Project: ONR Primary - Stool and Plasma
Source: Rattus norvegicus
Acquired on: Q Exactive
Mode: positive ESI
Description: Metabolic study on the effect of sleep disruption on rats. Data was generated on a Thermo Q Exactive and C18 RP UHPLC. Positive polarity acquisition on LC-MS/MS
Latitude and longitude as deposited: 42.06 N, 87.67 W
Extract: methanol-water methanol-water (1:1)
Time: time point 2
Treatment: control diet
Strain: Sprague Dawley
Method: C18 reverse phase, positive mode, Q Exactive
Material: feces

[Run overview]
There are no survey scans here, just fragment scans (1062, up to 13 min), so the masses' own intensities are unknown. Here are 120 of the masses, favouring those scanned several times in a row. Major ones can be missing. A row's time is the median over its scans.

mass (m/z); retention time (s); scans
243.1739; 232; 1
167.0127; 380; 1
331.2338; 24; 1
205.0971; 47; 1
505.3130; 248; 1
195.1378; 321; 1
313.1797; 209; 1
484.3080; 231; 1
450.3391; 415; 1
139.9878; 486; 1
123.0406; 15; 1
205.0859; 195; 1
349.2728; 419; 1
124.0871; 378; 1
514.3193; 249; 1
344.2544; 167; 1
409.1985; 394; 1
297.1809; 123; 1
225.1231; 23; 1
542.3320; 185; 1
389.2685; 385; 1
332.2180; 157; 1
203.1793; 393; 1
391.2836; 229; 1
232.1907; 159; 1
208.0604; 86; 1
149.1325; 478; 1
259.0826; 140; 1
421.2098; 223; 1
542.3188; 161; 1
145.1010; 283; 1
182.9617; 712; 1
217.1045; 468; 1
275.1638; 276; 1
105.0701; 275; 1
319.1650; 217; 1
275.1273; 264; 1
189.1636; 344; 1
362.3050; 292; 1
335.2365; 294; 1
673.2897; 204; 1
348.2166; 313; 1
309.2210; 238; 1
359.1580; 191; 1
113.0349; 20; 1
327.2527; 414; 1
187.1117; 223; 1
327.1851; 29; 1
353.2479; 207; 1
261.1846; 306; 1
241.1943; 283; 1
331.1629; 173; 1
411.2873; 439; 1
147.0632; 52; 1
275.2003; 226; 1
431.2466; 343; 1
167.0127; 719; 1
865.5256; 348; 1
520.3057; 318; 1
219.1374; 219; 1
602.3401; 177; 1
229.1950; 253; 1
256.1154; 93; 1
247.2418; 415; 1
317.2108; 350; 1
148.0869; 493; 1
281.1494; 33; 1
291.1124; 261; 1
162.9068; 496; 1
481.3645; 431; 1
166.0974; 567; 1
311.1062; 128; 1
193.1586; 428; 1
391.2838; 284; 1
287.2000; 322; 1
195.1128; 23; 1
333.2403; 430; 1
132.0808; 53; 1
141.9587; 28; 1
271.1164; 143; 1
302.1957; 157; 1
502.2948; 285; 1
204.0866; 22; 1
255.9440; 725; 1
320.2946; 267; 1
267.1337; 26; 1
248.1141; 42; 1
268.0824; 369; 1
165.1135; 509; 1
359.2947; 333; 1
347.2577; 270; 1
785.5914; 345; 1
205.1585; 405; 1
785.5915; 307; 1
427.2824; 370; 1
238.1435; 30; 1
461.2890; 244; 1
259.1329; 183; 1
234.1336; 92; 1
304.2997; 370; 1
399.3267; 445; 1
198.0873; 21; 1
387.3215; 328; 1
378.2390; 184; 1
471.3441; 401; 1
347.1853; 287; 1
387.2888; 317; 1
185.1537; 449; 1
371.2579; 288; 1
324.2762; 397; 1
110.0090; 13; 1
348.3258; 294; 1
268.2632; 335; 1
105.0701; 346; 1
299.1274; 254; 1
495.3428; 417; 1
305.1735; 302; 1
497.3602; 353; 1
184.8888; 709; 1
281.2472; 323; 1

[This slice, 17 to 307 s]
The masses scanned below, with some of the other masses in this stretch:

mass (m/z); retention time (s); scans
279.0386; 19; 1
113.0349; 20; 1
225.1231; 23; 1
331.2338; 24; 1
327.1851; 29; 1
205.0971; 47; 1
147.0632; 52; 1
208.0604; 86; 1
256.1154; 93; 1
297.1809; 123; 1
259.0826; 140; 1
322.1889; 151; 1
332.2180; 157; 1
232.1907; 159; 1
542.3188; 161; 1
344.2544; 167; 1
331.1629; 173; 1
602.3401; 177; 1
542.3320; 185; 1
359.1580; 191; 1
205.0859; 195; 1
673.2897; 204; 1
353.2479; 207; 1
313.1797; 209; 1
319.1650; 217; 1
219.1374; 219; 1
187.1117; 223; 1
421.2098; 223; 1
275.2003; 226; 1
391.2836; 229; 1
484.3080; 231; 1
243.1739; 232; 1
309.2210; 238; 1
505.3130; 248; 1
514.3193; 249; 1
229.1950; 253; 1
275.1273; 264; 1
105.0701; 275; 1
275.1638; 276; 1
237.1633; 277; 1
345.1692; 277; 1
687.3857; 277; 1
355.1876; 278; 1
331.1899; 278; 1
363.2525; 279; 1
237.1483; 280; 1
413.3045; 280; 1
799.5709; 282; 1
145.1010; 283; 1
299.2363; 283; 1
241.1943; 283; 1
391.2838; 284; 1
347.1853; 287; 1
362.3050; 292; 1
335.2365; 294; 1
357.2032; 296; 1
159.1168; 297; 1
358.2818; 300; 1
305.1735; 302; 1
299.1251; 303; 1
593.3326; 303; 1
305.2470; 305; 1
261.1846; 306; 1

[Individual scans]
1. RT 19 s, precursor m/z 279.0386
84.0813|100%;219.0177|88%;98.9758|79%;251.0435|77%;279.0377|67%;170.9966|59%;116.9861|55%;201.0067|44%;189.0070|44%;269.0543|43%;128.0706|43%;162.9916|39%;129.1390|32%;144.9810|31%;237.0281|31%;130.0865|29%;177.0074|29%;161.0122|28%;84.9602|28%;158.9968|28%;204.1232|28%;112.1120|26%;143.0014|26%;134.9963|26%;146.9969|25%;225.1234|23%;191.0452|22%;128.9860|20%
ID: Probably not a sample metabolite as such: calcium adduct ion, CaC8H15O8+. Confidence 0.55.

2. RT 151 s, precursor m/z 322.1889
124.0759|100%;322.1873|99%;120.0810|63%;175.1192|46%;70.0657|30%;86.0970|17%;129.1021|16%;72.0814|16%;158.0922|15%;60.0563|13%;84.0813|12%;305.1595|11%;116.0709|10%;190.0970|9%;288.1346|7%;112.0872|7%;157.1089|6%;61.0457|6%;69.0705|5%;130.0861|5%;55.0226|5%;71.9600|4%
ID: Small ions: 158.0922 C6H12N3O2+, 157.1089 C6H13N4O+, 129.1021 C6H13N2O+, 124.0759 C7H10NO+, 120.0810 C8H10N+, 116.0709 C5H10NO2+, 112.0872 C5H10N3+, 86.0970 C5H12N+, 84.0813 C5H10N+, 72.0814 C4H10N+, 70.0657 C4H8N+, 69.0705 C5H9+.

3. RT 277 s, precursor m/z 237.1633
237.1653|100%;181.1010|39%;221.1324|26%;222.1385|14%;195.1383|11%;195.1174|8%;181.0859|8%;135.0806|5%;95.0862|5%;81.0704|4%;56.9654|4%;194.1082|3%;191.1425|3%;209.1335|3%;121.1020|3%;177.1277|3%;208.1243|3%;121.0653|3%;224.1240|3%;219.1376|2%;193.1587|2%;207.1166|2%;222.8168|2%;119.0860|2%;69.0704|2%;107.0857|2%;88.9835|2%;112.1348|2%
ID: Composition C18H21+; not identified further. Confidence 0.93.
Assigned peaks:
  237.1653 C18H21+ precursor
  221.1324 C17H17+ (CH4 lost)
  209.1335 C16H17+ (C2H4 lost)
  207.1166 C16H15+ (C2H6 lost)
  195.1174 C15H15+ (C3H6 lost)
  181.1010 C14H13+ (C4H8 lost)
  121.1020 C9H13+
  119.0860 C9H11+
  107.0857 C8H11+
  95.0862 C7H11+
  81.0704 C6H9+
  69.0704 C5H9+

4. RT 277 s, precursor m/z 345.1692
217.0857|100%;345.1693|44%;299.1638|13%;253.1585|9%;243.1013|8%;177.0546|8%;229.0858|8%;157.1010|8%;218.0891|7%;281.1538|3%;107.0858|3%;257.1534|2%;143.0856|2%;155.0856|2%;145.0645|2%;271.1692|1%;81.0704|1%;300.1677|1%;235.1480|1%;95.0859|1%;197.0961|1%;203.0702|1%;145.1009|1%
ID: Composition C20H25O5+; not identified further. Confidence 1.00. Class: Prenol lipids.
Assigned peaks:
  345.1693 C20H25O5+ precursor
  299.1638 C19H23O3+ (CH2O2 lost)
  253.1585 C18H21O+ (C2H4O4 lost)
  243.1013 C15H15O3+
  229.0858 C14H13O3+
  217.0857 C13H13O3+
  177.0546 C10H9O3+
  157.1010 C12H13+

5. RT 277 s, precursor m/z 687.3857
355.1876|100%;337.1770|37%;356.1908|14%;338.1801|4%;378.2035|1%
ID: Composition C40H56NaO8+; not identified further. Confidence 0.96.
Assigned peaks:
  355.1876 C20H28NaO4+
  337.1770 C20H26NaO3+

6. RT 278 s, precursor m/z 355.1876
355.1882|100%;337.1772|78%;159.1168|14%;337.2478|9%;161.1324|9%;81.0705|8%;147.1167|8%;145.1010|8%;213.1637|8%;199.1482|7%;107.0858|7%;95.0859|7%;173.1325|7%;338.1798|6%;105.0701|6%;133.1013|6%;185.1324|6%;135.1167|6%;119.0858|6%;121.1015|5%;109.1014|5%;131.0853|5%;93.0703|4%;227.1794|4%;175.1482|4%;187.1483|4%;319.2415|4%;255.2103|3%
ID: Ion C20H28NaO4+, likely [M+Na]+ of C20H28O4; structure open. Confidence 0.95.
Assigned peaks:
  355.1882 C20H28NaO4+ precursor
  337.1772 C20H26NaO3+ (H2O lost)
  227.1794 C17H23+
  213.1637 C16H21+
  199.1482 C15H19+
  187.1483 C14H19+
  185.1324 C14H17+
  175.1482 C13H19+
  173.1325 C13H17+
  161.1324 C12H17+
  159.1168 C12H15+
  147.1167 C11H15+
  145.1010 C11H13+
  135.1167 C10H15+
  133.1013 C10H13+
  131.0853 C10H11+
  121.1015 C9H13+
  119.0858 C9H11+
  109.1014 C8H13+
  107.0858 C8H11+
  105.0701 C8H9+
  95.0859 C7H11+
  93.0703 C7H9+
  81.0705 C6H9+

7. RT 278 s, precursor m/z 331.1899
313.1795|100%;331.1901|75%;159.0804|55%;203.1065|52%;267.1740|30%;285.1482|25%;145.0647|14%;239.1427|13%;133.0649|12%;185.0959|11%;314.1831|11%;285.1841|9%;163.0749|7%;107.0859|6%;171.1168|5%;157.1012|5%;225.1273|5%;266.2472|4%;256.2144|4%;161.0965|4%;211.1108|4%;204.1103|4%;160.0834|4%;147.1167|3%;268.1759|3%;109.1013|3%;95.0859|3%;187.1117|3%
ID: Composition C20H27O4+; not identified further. Confidence 1.00. Class: Prenol lipids.
Assigned peaks:
  331.1901 C20H27O4+ precursor
  313.1795 C20H25O3+ (H2O lost)
  285.1482 C18H21O3+ (C2H6O lost)
  267.1740 C19H23O+ (CH2O2 + H2O lost)
  239.1427 C17H19O+ (C3H8O3 lost)
  225.1273 C16H17O+
  203.1065 C13H15O2+
  185.0959 C13H13O+
  171.1168 C13H15+
  163.0749 C10H11O2+
  161.0965 C11H13O+
  159.0804 C11H11O+
  157.1012 C12H13+
  145.0647 C10H9O+
  133.0649 C9H9O+
  107.0859 C8H11+

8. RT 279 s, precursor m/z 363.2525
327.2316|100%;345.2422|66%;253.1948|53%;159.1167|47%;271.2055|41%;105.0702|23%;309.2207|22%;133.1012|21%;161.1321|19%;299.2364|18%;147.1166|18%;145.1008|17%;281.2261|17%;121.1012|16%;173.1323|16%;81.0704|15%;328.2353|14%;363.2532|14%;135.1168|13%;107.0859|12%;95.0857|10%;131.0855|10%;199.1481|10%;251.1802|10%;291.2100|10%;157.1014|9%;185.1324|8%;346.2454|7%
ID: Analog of Digitoxigenin (CC12CCC(O)CC1CCC1C2CCC2(C)C(C3=CC(=O)OC3)CCC12O); mass difference -12.0000, -C. So [M+H]+ of C22H34O4. Treat the relationship as a lead only.
Assigned peaks:
  363.2532 C22H35O4+ precursor
  345.2422 C22H33O3+ (H2O lost)
  327.2316 C22H31O2+ (2 H2O lost)
  309.2207 C22H29O+ (3 H2O lost)
  281.2261 C21H29+
  199.1481 C15H19+
  185.1324 C14H17+
  173.1323 C13H17+
  161.1321 C12H17+
  159.1167 C12H15+
  157.1014 C12H13+
  147.1166 C11H15+
  145.1008 C11H13+
  135.1168 C10H15+
  133.1012 C10H13+
  131.0855 C10H11+
  121.1012 C9H13+
  107.0859 C8H11+
  105.0702 C8H9+
  95.0857 C7H11+
  81.0704 C6H9+

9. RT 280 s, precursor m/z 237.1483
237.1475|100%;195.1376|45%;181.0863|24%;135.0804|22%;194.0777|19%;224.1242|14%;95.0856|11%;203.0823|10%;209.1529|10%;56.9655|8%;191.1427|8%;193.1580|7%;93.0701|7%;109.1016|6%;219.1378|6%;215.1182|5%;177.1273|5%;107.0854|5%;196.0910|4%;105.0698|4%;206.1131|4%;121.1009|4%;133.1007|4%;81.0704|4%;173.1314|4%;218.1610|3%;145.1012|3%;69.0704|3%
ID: Composition C14H21O3+; not identified further. Confidence 0.99.
Assigned peaks:
  237.1475 C14H21O3+ precursor
  219.1378 C14H19O2+ (H2O lost)
  195.1376 C12H19O2+ (C2H2O lost)
  191.1427 C13H19O+ (CH2O2 lost)
  181.0863 C10H13O3+ (C4H8 lost)
  177.1273 C12H17O+ (C2H4O2 lost)
  145.1012 C11H13+ (C3H8O3 lost)
  135.0804 C9H11O+
  133.1007 C10H13+
  121.1009 C9H13+
  109.1016 C8H13+
  107.0854 C8H11+
  105.0698 C8H9+
  95.0856 C7H11+
  93.0701 C7H9+
  81.0704 C6H9+
  69.0704 C5H9+

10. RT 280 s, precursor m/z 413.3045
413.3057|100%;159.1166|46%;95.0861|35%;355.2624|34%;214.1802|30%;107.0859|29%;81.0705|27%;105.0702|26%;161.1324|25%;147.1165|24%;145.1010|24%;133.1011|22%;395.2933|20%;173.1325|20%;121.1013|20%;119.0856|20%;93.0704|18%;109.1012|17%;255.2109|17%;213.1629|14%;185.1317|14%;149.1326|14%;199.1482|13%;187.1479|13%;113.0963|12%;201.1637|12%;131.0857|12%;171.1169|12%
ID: Composition C27H41O3+; not identified further. Confidence 1.00. Class: Steroids and steroid derivatives.
Assigned peaks:
  413.3057 C27H41O3+ precursor
  255.2109 C19H27+
  201.1637 C15H21+
  199.1482 C15H19+
  187.1479 C14H19+
  173.1325 C13H17+
  171.1169 C13H15+
  161.1324 C12H17+
  159.1166 C12H15+
  149.1326 C11H17+
  147.1165 C11H15+
  145.1010 C11H13+
  133.1011 C10H13+
  131.0857 C10H11+
  121.1013 C9H13+
  119.0856 C9H11+
  113.0963 C7H13O+
  109.1012 C8H13+
  107.0859 C8H11+
  105.0702 C8H9+
  95.0861 C7H11+
  93.0704 C7H9+
  81.0705 C6H9+
Candidates for C27H44O5 [M+H-2H2O]+, with the chance of each:
  CC(=CCCC(C)C1CCC2C3C(O)CC4CC(O)CCC4(C)C3CC(O)C12C)C(=O)O: 0.12
  none of these: 0.88

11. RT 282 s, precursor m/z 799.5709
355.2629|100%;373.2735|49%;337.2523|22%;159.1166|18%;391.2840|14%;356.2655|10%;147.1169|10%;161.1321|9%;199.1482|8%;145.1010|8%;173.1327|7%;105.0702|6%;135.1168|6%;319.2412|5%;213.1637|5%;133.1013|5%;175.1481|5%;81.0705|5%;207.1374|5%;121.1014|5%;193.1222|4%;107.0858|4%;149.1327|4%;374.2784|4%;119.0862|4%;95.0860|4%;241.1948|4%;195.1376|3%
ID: Composition C48H79O9+; not identified further. Another ion of the same compound would help confirm this. Confidence 0.95.
Assigned peaks:
  391.2840 C24H39O4+
  373.2735 C24H37O3+
  355.2629 C24H35O2+
  337.2523 C24H33O+
  213.1637 C16H21+
  207.1374 C13H19O2+
  199.1482 C15H19+
  193.1222 C12H17O2+
  175.1481 C13H19+
  173.1327 C13H17+
  161.1321 C12H17+
  159.1166 C12H15+
  149.1327 C11H17+
  147.1169 C11H15+
  145.1010 C11H13+
  135.1168 C10H15+
  133.1013 C10H13+
  121.1014 C9H13+
  119.0862 C9H11+
  107.0858 C8H11+
  105.0702 C8H9+
  81.0705 C6H9+

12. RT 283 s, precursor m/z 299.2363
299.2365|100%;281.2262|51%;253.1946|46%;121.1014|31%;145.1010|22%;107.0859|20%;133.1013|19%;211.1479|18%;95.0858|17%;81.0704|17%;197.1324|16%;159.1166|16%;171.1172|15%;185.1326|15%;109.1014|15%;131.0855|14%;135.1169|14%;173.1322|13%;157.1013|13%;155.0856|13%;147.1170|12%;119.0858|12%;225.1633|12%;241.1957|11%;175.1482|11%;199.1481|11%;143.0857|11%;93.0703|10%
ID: Composition C21H31O+; not identified further. Confidence 1.00. Class: Steroids and steroid derivatives.
Assigned peaks:
  299.2365 C21H31O+ precursor
  281.2262 C21H29+ (H2O lost)
  253.1946 C19H25+ (C2H6O lost)
  241.1957 C18H25+ (C3H6O lost)
  225.1633 C17H21+ (C4H10O lost)
  211.1479 C16H19+ (C5H12O lost)
  199.1481 C15H19+
  197.1324 C15H17+
  185.1326 C14H17+
  175.1482 C13H19+
  173.1322 C13H17+
  171.1172 C13H15+
  159.1166 C12H15+
  157.1013 C12H13+
  155.0856 C12H11+
  147.1170 C11H15+
  145.1010 C11H13+
  143.0857 C11H11+
  135.1169 C10H15+
  133.1013 C10H13+
  131.0855 C10H11+
  121.1014 C9H13+
  119.0858 C9H11+
  109.1014 C8H13+
  107.0859 C8H11+
  95.0858 C7H11+
  93.0703 C7H9+
  81.0704 C6H9+

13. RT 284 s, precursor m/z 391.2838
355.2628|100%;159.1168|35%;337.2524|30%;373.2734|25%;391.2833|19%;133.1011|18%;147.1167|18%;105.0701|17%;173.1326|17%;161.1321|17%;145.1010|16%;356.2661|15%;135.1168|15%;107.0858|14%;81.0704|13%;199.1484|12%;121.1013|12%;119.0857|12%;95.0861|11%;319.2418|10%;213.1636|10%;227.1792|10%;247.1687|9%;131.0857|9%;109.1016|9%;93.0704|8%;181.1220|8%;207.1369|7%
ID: Ion C24H39O4+, likely [M+H]+ of C24H38O4; structure open. Confidence 0.81. Class: Steroids and steroid derivatives.
Assigned peaks:
  391.2833 C24H39O4+ precursor
  373.2734 C24H37O3+ (H2O lost)
  355.2628 C24H35O2+ (2 H2O lost)
  337.2524 C24H33O+ (3 H2O lost)
  319.2418 C24H31+
  227.1792 C17H23+
  213.1636 C16H21+
  199.1484 C15H19+
  181.1220 C11H17O2+
  173.1326 C13H17+
  161.1321 C12H17+
  159.1168 C12H15+
  147.1167 C11H15+
  145.1010 C11H13+
  135.1168 C10H15+
  133.1011 C10H13+
  131.0857 C10H11+
  121.1013 C9H13+
  119.0857 C9H11+
  109.1016 C8H13+
  107.0858 C8H11+
  105.0701 C8H9+
  95.0861 C7H11+
  93.0704 C7H9+
  81.0704 C6H9+
Candidates for C24H38O4 [M+H]+, with the chance of each:
  CC(CCC(=O)O)C1CCC2C3CC(=O)C4CC(O)CCC4(C)C3CCC12C: 0.09
  3beta,7beta-Dihydroxychol-5-en-24-oic Acid, CC(CCC(=O)O)C1CCC2C3C(O)C=C4CC(O)CCC4(C)C3CCC12C: 0.05
  none of these: 0.86

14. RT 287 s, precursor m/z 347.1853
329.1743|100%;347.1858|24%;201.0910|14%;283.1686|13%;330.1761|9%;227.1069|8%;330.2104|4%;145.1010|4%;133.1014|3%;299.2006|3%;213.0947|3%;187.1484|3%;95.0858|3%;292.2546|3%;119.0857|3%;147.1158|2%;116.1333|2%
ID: Ion C20H27O5+, likely [M+H]+ of C20H26O5; structure open. Confidence 0.97. Class: Prenol lipids.
Assigned peaks:
  347.1858 C20H27O5+ precursor
  329.1743 C20H25O4+ (H2O lost)
  227.1069 C15H15O2+
  201.0910 C13H13O2+

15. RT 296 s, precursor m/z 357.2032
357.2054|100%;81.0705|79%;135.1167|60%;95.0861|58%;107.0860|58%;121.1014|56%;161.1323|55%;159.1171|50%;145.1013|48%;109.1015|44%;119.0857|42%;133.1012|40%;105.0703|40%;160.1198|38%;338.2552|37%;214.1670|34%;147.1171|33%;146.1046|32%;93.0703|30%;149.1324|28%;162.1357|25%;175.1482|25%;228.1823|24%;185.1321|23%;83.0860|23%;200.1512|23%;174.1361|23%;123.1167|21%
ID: Ion C20H30NaO4+, likely [M+Na]+ of C20H30O4; structure open. Confidence 0.74.
Assigned peaks:
  357.2054 C20H30NaO4+ precursor
  185.1321 C14H17+
  175.1482 C13H19+
  161.1323 C12H17+
  159.1171 C12H15+
  149.1324 C11H17+
  147.1171 C11H15+
  145.1013 C11H13+
  135.1167 C10H15+
  133.1012 C10H13+
  123.1167 C9H15+
  121.1014 C9H13+
  119.0857 C9H11+
  109.1015 C8H13+
  107.0860 C8H11+
  105.0703 C8H9+
  95.0861 C7H11+
  93.0703 C7H9+
  83.0860 C6H11+
  81.0705 C6H9+

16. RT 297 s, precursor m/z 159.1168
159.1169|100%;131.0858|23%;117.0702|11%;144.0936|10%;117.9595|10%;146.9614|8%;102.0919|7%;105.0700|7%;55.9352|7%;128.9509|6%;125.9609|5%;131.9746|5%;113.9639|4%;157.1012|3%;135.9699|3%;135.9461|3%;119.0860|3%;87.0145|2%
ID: Best ion formula, uncertain: C12H15+.

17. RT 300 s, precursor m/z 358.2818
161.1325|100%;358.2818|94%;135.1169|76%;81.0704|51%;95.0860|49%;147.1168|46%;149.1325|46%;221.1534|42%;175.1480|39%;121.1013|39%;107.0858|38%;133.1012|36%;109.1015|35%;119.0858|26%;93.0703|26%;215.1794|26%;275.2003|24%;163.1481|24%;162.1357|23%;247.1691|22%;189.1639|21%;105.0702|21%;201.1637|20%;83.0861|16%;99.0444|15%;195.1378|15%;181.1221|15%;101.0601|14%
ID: Best ion formula, uncertain: C24H37O2+. What was isolated is the M+1 isotope of that ion. Confidence 0.63.

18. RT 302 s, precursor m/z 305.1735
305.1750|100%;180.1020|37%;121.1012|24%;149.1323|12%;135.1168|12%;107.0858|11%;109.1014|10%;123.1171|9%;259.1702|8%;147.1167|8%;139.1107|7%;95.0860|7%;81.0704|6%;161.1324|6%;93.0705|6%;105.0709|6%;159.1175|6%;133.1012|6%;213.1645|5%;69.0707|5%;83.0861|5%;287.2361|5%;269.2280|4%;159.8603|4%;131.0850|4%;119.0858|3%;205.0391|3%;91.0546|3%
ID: Best ion formula, uncertain: C18H25O4+. Confidence 0.74.
Assigned peaks:
  305.1750 C18H25O4+ precursor
  259.1702 C17H23O2+ (CH2O2 lost)
  213.1645 C16H21+ (C2H4O4 lost)
  161.1324 C12H17+
  159.1175 C12H15+
  149.1323 C11H17+
  147.1167 C11H15+
  135.1168 C10H15+
  133.1012 C10H13+
  131.0850 C10H11+
  123.1171 C9H15+
  121.1012 C9H13+
  119.0858 C9H11+
  109.1014 C8H13+
  107.0858 C8H11+
  105.0709 C8H9+
  95.0860 C7H11+
  93.0705 C7H9+
  91.0546 C7H7+
  83.0861 C6H11+
  81.0704 C6H9+
  69.0707 C5H9+

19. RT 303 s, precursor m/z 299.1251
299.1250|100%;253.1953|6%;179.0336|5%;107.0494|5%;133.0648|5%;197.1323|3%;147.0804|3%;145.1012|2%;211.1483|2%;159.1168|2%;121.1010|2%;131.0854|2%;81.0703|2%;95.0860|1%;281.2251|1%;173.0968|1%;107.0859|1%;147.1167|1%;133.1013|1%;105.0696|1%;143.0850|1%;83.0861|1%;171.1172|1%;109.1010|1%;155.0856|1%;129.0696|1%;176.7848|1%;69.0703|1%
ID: Small ions: 171.1172 C13H15+, 159.1168 C12H15+, 155.0856 C12H11+, 147.1167 C11H15+, 145.1012 C11H13+, 133.1013 C10H13+, 131.0854 C10H11+, 129.0696 C10H9+, 121.1010 C9H13+, 109.1010 C8H13+, 107.0859 C8H11+, 107.0494 C7H7O+, 105.0696 C8H9+, 95.0860 C7H11+, 83.0861 C6H11+, 81.0703 C6H9+, 69.0703 C5H9+.

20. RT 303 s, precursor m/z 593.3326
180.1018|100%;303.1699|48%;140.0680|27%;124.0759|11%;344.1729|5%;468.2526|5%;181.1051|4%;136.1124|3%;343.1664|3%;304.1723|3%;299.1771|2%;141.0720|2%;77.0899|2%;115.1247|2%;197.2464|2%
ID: [M+H]+ of C33H44N4O6; best candidate, uncertain: Urobilinogen, CCC1=C(C)C(Cc2[nH]c(Cc3[nH]c(CC4NC(=O)C(C)=C4CC)c(C)c3CCC(=O)O)c(CCC(=O)O)c2C)NC1=O. Confidence 0.68. Class: Tetrapyrroles and derivatives.
Assigned peaks:
  468.2526 C31H34NO3+
  303.1699 C17H23N2O3+
  180.1018 C10H14NO2+
  124.0759 C7H10NO+
Candidates for C33H44N4O6 [M+H]+, with the chance of each:
  Urobilinogen, CCC1=C(C)C(Cc2[nH]c(Cc3[nH]c(CC4NC(=O)C(C)=C4CC)c(C)c3CCC(=O)O)c(CCC(=O)O)c2C)NC1=O: 0.68
  CCC1=C(C)C(Cc2[nH]c(Cc3[nH]c(CC4NC(=O)C(CC)=C4C)c(C)c3CCC(=O)O)c(CCC(=O)O)c2C)NC1=O: 0.06
  none of these: 0.26

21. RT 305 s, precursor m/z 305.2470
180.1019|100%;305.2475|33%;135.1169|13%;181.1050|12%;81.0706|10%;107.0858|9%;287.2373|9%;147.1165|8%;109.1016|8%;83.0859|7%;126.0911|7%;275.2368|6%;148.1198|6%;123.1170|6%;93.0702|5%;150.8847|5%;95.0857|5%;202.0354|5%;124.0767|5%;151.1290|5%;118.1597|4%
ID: Composition C20H33O2+; not identified further. Much of the strong signal is not assigned to this ion.

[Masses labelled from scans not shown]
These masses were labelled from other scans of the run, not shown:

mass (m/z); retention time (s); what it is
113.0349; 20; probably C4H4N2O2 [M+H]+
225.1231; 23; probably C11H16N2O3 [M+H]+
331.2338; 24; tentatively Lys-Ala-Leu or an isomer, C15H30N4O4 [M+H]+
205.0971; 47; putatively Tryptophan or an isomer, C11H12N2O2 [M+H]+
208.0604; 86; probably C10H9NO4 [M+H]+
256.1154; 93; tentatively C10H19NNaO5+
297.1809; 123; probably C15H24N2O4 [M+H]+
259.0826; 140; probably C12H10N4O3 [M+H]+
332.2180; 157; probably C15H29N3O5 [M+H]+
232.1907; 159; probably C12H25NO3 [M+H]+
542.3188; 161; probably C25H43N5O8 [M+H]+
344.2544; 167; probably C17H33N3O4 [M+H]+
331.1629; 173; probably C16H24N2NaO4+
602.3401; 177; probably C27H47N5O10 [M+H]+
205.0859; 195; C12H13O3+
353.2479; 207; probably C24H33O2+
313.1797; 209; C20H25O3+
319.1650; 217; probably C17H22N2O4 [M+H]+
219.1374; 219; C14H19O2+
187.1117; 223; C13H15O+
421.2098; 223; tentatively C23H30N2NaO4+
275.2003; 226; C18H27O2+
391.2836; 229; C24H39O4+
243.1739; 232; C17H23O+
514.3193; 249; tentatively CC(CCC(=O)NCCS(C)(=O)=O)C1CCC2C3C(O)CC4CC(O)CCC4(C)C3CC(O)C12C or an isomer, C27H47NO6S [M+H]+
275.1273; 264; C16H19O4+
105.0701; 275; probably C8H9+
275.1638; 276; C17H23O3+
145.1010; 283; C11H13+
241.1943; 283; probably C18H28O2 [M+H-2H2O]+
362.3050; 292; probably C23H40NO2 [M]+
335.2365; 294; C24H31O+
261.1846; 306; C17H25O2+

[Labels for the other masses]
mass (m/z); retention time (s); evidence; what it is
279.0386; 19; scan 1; probably a calcium adduct ion
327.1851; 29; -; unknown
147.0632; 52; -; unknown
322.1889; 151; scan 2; unknown
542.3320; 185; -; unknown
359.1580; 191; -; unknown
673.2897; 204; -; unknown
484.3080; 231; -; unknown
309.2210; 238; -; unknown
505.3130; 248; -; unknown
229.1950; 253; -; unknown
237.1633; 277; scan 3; C18H21+
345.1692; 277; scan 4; C20H25O5+
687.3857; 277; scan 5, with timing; probably [2M+Na]+ of the molecule that gives 355.1876 (C20H28O4)
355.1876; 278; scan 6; probably C20H28O4 [M+Na]+
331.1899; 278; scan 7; C20H27O4+
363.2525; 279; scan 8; probably C22H34O4 [M+H]+
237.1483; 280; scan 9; C14H21O3+
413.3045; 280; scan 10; C27H41O3+
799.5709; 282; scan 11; probably C48H79O9+
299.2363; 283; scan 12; C21H31O+
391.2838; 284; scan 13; probably C24H38O4 [M+H]+
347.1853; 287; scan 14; probably C20H26O5 [M+H]+
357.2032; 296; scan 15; probably C20H30O4 [M+Na]+
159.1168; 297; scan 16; tentatively C12H15+
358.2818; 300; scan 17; perhaps an isotope peak of C24H37O2+
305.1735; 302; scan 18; tentatively C18H25O4+
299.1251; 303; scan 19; unknown
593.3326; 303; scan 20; tentatively Urobilinogen, C33H44N4O6 [M+H]+
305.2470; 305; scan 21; probably C20H33O2+ (the spectrum may be mixed)

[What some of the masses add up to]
- At 278 s, 2 masses probably come from one molecule, C20H28O4: 355.1876 [M+Na]+ and 687.3857 [2M+Na]+.